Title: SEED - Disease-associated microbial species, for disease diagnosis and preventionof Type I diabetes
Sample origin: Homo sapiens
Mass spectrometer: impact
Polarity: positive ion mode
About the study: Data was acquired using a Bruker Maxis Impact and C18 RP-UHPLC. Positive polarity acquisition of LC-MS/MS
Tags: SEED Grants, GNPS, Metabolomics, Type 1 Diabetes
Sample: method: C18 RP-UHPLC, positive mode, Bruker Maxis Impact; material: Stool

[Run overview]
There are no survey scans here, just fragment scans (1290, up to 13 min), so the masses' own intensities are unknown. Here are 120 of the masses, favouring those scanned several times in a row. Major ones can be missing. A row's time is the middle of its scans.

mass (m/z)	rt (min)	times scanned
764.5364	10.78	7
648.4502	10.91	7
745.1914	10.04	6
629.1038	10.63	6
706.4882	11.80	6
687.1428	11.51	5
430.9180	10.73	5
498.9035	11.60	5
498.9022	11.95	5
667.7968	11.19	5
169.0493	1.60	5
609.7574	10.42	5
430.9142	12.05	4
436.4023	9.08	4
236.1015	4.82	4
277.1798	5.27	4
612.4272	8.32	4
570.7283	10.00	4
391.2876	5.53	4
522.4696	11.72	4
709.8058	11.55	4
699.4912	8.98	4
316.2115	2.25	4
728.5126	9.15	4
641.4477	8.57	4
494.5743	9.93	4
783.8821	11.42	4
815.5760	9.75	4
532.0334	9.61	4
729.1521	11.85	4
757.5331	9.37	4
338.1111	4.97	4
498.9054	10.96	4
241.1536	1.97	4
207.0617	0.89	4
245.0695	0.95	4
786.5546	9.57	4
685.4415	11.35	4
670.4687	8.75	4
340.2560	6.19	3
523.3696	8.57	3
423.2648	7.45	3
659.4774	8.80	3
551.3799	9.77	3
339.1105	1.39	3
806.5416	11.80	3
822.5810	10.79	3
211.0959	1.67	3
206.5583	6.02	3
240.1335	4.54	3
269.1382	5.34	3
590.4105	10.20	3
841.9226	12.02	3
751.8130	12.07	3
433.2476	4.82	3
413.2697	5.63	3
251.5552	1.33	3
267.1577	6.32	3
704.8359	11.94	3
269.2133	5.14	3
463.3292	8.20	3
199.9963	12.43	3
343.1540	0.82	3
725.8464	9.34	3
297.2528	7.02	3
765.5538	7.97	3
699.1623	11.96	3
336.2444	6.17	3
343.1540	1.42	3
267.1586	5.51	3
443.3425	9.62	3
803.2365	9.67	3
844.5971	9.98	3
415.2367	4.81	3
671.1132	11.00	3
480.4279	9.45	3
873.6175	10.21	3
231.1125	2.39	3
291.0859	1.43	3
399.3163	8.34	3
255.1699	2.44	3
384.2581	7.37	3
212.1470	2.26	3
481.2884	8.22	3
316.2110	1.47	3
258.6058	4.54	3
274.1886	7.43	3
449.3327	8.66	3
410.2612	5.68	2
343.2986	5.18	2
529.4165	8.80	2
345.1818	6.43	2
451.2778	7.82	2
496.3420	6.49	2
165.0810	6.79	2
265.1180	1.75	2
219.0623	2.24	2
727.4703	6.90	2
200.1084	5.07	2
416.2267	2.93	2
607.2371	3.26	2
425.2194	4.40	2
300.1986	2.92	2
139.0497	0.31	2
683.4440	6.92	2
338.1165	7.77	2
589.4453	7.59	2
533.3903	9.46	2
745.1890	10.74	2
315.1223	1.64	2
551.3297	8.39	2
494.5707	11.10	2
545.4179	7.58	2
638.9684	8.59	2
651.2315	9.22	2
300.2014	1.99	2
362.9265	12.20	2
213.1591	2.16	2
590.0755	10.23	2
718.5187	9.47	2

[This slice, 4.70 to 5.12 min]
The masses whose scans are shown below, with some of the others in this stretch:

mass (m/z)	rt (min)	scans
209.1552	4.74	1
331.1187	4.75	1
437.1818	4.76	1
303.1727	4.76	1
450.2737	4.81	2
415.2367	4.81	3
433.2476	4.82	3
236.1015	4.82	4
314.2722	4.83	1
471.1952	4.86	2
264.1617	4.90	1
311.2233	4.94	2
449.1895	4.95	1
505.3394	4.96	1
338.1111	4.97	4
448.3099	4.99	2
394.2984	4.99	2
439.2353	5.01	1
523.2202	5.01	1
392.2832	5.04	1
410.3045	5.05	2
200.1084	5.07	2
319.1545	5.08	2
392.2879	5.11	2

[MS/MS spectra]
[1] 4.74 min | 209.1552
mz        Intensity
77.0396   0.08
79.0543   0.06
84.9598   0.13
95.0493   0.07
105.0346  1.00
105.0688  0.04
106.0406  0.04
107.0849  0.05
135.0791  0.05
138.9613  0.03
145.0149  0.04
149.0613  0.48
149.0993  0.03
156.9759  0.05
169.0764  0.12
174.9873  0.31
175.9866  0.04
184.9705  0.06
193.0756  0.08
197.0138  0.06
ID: Composition C13H21O2+; not identified further. Much of the strong signal is not assigned to this ion.

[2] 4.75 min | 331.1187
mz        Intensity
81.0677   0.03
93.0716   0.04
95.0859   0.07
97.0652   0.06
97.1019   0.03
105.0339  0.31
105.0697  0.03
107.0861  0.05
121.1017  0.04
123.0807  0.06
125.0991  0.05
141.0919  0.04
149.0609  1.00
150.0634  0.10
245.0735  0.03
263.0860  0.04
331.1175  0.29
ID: C18H19O6+; most likely C18H18O6 as [M+H]+. No structure assigned. (p = 0.88). Likely class: Benzene and substituted derivatives.
Structure candidates for C18H18O6 [M+H]+, most likely first: O=C(OCCOOCCOC(=O)c1ccccc1)c1ccccc1 (in silico) 0.11; O=C(OCCOCCOC(=O)c1ccccc1O)c1ccccc1 (in silico) 0.04; not listed 0.85
Peak assignments: 331.1175 = precursor; 149.0609 = C9H9O2+; 123.0807 = C8H11O+; 121.1017 = C9H13+; 107.0861 = C8H11+; 105.0339 = C7H5O+; 97.0652 = C6H9O+; 95.0859 = C7H11+

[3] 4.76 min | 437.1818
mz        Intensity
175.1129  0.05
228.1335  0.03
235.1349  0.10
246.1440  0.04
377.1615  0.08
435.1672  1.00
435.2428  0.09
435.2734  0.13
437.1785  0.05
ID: Best ion formula, uncertain: C20H30NaO9+. This scan alone may not settle the call. Much of the strong signal is not assigned to this ion.

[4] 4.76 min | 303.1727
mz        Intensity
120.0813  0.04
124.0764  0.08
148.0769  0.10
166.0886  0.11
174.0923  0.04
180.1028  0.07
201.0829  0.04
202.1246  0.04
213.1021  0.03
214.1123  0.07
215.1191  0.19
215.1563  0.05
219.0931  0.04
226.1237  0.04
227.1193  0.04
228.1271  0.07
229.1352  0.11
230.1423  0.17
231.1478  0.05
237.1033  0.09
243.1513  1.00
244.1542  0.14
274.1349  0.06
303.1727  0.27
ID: C17H23N2O3+; most likely C17H22N2O3 as [M+H]+. No structure assigned. This scan alone may not settle the call. (p = 0.78).
Structure candidates for C17H22N2O3 [M+H]+, most likely first: CCC1=C(C)C(=O)NC1=Cc1[nH]c(C)c(CCC(=O)O)c1C 0.15; CCC1=C(CC)C(=Cc2[nH]cc(CCC(=O)O)c2C)NC1=O 0.03; not listed 0.82
Peak assignments: 303.1727 = precursor; 243.1513 = C15H19N2O+; 237.1033 = C15H13N2O+; 229.1352 = C14H17N2O+; 215.1563 = C14H19N2+; 215.1191 = C13H15N2O+; 180.1028 = C10H14NO2+; 174.0923 = C11H12NO+; 148.0769 = C9H10NO+; 124.0764 = C7H10NO+

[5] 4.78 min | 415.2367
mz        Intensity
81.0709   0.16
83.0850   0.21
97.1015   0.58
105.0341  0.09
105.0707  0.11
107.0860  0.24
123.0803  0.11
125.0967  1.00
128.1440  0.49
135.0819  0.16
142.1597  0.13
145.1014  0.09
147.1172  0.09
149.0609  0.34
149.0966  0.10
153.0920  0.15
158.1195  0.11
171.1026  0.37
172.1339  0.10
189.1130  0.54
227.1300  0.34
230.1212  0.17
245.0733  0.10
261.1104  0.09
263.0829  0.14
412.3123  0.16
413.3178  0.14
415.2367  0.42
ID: Best ion formula, uncertain: C21H35O8+. This scan alone may not settle the call. (p = 0.89).
Peak assignments: 415.2367 = precursor; 227.1300 = C12H19O4+; 189.1130 = C9H17O4+; 171.1026 = C9H15O3+; 153.0920 = C9H13O2+; 149.0966 = C10H13O+; 149.0609 = C9H9O2+; 147.1172 = C11H15+; 145.1014 = C11H13+; 135.0819 = C9H11O+; 125.0967 = C8H13O+; 123.0803 = C8H11O+; 107.0860 = C8H11+; 105.0707 = C8H9+; 105.0341 = C7H5O+; 97.1015 = C7H13+; 83.0850 = C6H11+; 81.0709 = C6H9+

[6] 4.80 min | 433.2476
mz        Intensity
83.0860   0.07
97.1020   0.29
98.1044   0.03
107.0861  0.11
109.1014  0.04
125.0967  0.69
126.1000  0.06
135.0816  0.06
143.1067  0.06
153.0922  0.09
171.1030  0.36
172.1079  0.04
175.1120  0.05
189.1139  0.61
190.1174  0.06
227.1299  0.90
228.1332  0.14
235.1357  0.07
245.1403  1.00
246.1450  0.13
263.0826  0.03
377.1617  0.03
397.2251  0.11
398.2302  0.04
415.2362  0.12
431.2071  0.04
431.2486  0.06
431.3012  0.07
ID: Best ion formula, uncertain: C21H37O9+.
Peak assignments: 415.2362 = C21H35O8+; 397.2251 = C21H33O7+; 245.1403 = C12H21O5+; 227.1299 = C12H19O4+; 189.1139 = C9H17O4+; 175.1120 = C12H15O+; 171.1030 = C9H15O3+; 153.0922 = C9H13O2+; 143.1067 = C8H15O2+; 135.0816 = C9H11O+; 125.0967 = C8H13O+; 107.0861 = C8H11+; 97.1020 = C7H13+; 83.0860 = C6H11+

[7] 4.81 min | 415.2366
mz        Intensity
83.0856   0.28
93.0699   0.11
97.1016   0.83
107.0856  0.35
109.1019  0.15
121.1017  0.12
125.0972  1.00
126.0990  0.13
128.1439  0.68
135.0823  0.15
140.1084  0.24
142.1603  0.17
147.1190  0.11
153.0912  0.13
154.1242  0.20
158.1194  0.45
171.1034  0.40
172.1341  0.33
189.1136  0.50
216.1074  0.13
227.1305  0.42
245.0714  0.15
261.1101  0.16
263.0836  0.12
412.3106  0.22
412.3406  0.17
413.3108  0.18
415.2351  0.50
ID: Best ion formula, uncertain: C21H35O8+. This scan alone may not settle the call. Much of the strong signal is not assigned to this ion.

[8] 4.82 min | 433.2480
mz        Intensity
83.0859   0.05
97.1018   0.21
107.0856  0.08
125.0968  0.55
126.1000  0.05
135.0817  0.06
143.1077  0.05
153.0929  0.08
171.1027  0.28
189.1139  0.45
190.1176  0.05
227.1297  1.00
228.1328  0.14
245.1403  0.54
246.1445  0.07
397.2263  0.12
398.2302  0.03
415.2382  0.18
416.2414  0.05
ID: Best ion formula, uncertain: C21H37O9+.
Peak assignments: 245.1403 = C12H21O5+; 227.1297 = C12H19O4+; 189.1139 = C9H17O4+; 171.1027 = C9H15O3+; 143.1077 = C8H15O2+; 135.0817 = C9H11O+; 125.0968 = C8H13O+; 107.0856 = C8H11+; 97.1018 = C7H13+; 83.0859 = C6H11+

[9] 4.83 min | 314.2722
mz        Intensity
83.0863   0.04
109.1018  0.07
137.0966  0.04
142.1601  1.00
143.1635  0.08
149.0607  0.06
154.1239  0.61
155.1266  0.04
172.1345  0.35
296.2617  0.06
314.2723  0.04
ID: Best ion formula, uncertain: C18H36NO3+. This scan alone may not settle the call. (p = 0.78).
Peak assignments: 172.1345 = C9H18NO2+; 154.1239 = C9H16NO+; 142.1601 = C9H20N+; 109.1018 = C8H13+; 83.0863 = C6H11+

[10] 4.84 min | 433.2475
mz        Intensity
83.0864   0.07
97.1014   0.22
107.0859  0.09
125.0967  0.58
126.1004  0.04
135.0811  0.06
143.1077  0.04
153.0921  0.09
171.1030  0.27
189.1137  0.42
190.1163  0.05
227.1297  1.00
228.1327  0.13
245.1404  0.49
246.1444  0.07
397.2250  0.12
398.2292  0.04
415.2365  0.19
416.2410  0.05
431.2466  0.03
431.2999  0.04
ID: Best ion formula, uncertain: C21H37O9+.
Peak assignments: 415.2365 = C21H35O8+; 397.2250 = C21H33O7+; 245.1404 = C12H21O5+; 227.1297 = C12H19O4+; 189.1137 = C9H17O4+; 171.1030 = C9H15O3+; 153.0921 = C9H13O2+; 143.1077 = C8H15O2+; 135.0811 = C9H11O+; 125.0967 = C8H13O+; 107.0859 = C8H11+; 97.1014 = C7H13+; 83.0864 = C6H11+

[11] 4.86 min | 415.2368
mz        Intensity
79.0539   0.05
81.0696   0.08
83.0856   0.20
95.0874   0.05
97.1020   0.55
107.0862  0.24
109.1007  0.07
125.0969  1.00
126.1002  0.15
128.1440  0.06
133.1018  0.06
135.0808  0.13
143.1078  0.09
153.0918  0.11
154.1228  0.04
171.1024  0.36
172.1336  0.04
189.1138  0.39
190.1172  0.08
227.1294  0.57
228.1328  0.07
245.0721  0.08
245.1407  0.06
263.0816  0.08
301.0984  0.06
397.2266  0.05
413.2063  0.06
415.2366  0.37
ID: Best ion formula, uncertain: C21H35O8+. (p = 0.67).
Peak assignments: 415.2366 = precursor; 245.1407 = C12H21O5+; 227.1294 = C12H19O4+; 189.1138 = C9H17O4+; 171.1024 = C9H15O3+; 153.0918 = C9H13O2+; 143.1078 = C8H15O2+; 135.0808 = C9H11O+; 133.1018 = C10H13+; 125.0969 = C8H13O+; 109.1007 = C8H13+; 107.0862 = C8H11+; 97.1020 = C7H13+; 83.0856 = C6H11+; 81.0696 = C6H9+; 79.0539 = C6H7+

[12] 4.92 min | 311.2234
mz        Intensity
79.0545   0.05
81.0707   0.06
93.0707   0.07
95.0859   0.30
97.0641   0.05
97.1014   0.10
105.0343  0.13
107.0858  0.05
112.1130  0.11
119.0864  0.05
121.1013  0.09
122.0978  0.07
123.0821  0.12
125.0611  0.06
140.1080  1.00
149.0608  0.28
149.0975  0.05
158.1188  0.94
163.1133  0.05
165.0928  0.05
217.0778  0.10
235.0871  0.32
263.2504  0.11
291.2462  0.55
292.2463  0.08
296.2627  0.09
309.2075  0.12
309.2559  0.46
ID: Best ion formula, uncertain: C18H31O4+. This scan alone may not settle the call. Much of the strong signal is not assigned to this ion.

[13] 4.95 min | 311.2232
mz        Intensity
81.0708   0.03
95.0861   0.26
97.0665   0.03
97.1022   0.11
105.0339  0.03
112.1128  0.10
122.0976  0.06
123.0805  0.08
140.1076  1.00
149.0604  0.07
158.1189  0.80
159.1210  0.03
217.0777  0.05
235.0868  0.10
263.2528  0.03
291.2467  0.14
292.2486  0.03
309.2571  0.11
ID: Composition C18H31O4+; not identified further. This scan alone may not settle the call. Much of the strong signal is not assigned to this ion.

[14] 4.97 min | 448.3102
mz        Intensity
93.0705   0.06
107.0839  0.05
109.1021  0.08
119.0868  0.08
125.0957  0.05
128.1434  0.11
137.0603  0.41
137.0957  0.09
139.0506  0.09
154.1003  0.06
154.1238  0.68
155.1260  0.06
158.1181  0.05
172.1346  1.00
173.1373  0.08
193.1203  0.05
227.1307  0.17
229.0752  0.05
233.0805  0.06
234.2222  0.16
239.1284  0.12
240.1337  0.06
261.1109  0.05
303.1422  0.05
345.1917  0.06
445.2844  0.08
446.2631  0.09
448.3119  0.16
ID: C26H42NO5+; most likely C26H41NO5 as [M+H]+. No structure assigned. This scan alone may not settle the call. (p = 0.71).
Peak assignments: 261.1109 = C15H17O4+; 239.1284 = C13H19O4+; 234.2222 = C16H28N+; 233.0805 = C13H13O4+; 193.1203 = C12H17O2+; 172.1346 = C9H18NO2+; 158.1181 = C8H16NO2+; 154.1238 = C9H16NO+; 137.0957 = C9H13O+; 137.0603 = C8H9O2+; 128.1434 = C8H18N+; 125.0957 = C8H13O+; 119.0868 = C9H11+; 109.1021 = C8H13+; 107.0839 = C8H11+; 93.0705 = C7H9+

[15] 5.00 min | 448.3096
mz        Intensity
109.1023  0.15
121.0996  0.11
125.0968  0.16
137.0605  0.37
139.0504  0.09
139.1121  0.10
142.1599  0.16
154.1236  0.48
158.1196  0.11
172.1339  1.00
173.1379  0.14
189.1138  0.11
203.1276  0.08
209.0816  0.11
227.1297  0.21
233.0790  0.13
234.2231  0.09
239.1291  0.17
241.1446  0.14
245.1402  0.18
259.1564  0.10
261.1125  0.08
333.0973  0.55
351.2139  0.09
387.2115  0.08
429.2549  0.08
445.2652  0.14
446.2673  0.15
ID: C26H42NO5+; most likely C26H41NO5 as [M+H]+. No structure assigned. This scan alone may not settle the call. (p = 0.81).
Structure candidates for C26H41NO5 [M+H]+, most likely first: CC(CCC(=O)NCC(=O)O)C1CCC2C3CCC4CC(O)CCC4(C)C3CC(=O)C12C (in silico) 0.10; not listed 0.90
Peak assignments: 351.2139 = C20H31O5+; 261.1125 = C15H17O4+; 241.1446 = C13H21O4+; 239.1291 = C13H19O4+; 234.2231 = C16H28N+; 233.0790 = C13H13O4+; 209.0816 = C11H13O4+; 203.1276 = C10H19O4+; 172.1339 = C9H18NO2+; 154.1236 = C9H16NO+; 142.1599 = C9H20N+; 139.1121 = C9H15O+; 137.0605 = C8H9O2+; 125.0968 = C8H13O+; 121.0996 = C9H13+; 109.1023 = C8H13+

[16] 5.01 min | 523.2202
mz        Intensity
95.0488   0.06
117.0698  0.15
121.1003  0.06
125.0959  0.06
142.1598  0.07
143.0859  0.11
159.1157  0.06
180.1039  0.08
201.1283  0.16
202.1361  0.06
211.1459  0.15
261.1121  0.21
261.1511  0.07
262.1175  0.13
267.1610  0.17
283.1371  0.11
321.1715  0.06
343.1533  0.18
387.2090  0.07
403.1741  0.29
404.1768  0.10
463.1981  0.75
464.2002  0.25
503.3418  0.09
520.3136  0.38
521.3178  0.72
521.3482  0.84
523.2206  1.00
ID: C24H36NaO11+; most likely C24H36O11 as [M+Na]+. No structure assigned. This scan alone may not settle the call. (p = 0.79).
Peak assignments: 387.2090 = C21H32NaO5+; 343.1533 = C18H24NaO5+; 321.1715 = C18H25O5+; 283.1371 = C11H23O8+; 267.1610 = C15H23O4+; 261.1511 = C16H21O3+; 201.1283 = C14H17O+; 143.0859 = C11H11+; 125.0959 = C8H13O+; 117.0698 = C9H9+; 95.0488 = C6H7O+

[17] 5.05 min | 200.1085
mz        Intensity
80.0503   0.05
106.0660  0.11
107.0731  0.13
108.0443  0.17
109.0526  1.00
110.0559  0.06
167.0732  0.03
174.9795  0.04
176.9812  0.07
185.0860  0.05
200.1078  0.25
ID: [M+H]+ of C13H13NO; a weak lead is 3-(4-methylanilino)phenol, Cc1ccc(Nc2cccc(O)c2)cc1 or something close to it. (p = 0.51). Likely class: Benzene and substituted derivatives.
Peak assignments: 200.1078 = precursor; 108.0443 = C6H6NO+; 106.0660 = C7H8N+; 80.0503 = C5H6N+

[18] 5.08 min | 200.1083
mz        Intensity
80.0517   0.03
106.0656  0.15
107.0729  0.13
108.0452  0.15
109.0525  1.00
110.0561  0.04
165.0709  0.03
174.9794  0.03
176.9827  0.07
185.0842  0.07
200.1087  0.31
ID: [M+H]+ of C13H13NO; a weak lead is 3-(4-methylanilino)phenol, Cc1ccc(Nc2cccc(O)c2)cc1 or something close to it. (p = 0.51). Likely class: Benzene and substituted derivatives.
Peak assignments: 200.1087 = precursor; 108.0452 = C6H6NO+; 106.0656 = C7H8N+

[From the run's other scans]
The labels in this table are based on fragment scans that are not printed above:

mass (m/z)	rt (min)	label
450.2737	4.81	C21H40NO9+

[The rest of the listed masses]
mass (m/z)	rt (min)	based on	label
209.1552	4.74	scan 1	probably C13H21O2+ (the spectrum may be mixed)
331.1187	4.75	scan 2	probably C18H18O6 [M+H]+
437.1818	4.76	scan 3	tentatively C20H30NaO9+ (the spectrum may be mixed)
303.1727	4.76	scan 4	probably C17H22N2O3 [M+H]+
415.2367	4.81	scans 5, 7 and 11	tentatively C21H35O8+
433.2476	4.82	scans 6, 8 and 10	tentatively C21H37O9+
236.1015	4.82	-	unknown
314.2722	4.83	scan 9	tentatively C18H36NO3+
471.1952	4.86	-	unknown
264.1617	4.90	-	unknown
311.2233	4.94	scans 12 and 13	tentatively C18H31O4+ (the spectrum may be mixed)
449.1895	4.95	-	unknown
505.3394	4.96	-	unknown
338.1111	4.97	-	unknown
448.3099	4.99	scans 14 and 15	probably C26H41NO5 [M+H]+
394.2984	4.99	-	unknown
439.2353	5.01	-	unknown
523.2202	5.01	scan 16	probably C24H36O11 [M+Na]+
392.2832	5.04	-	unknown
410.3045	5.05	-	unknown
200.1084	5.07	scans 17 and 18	tentatively 3-(4-methylanilino)phenol or an isomer, C13H13NO [M+H]+
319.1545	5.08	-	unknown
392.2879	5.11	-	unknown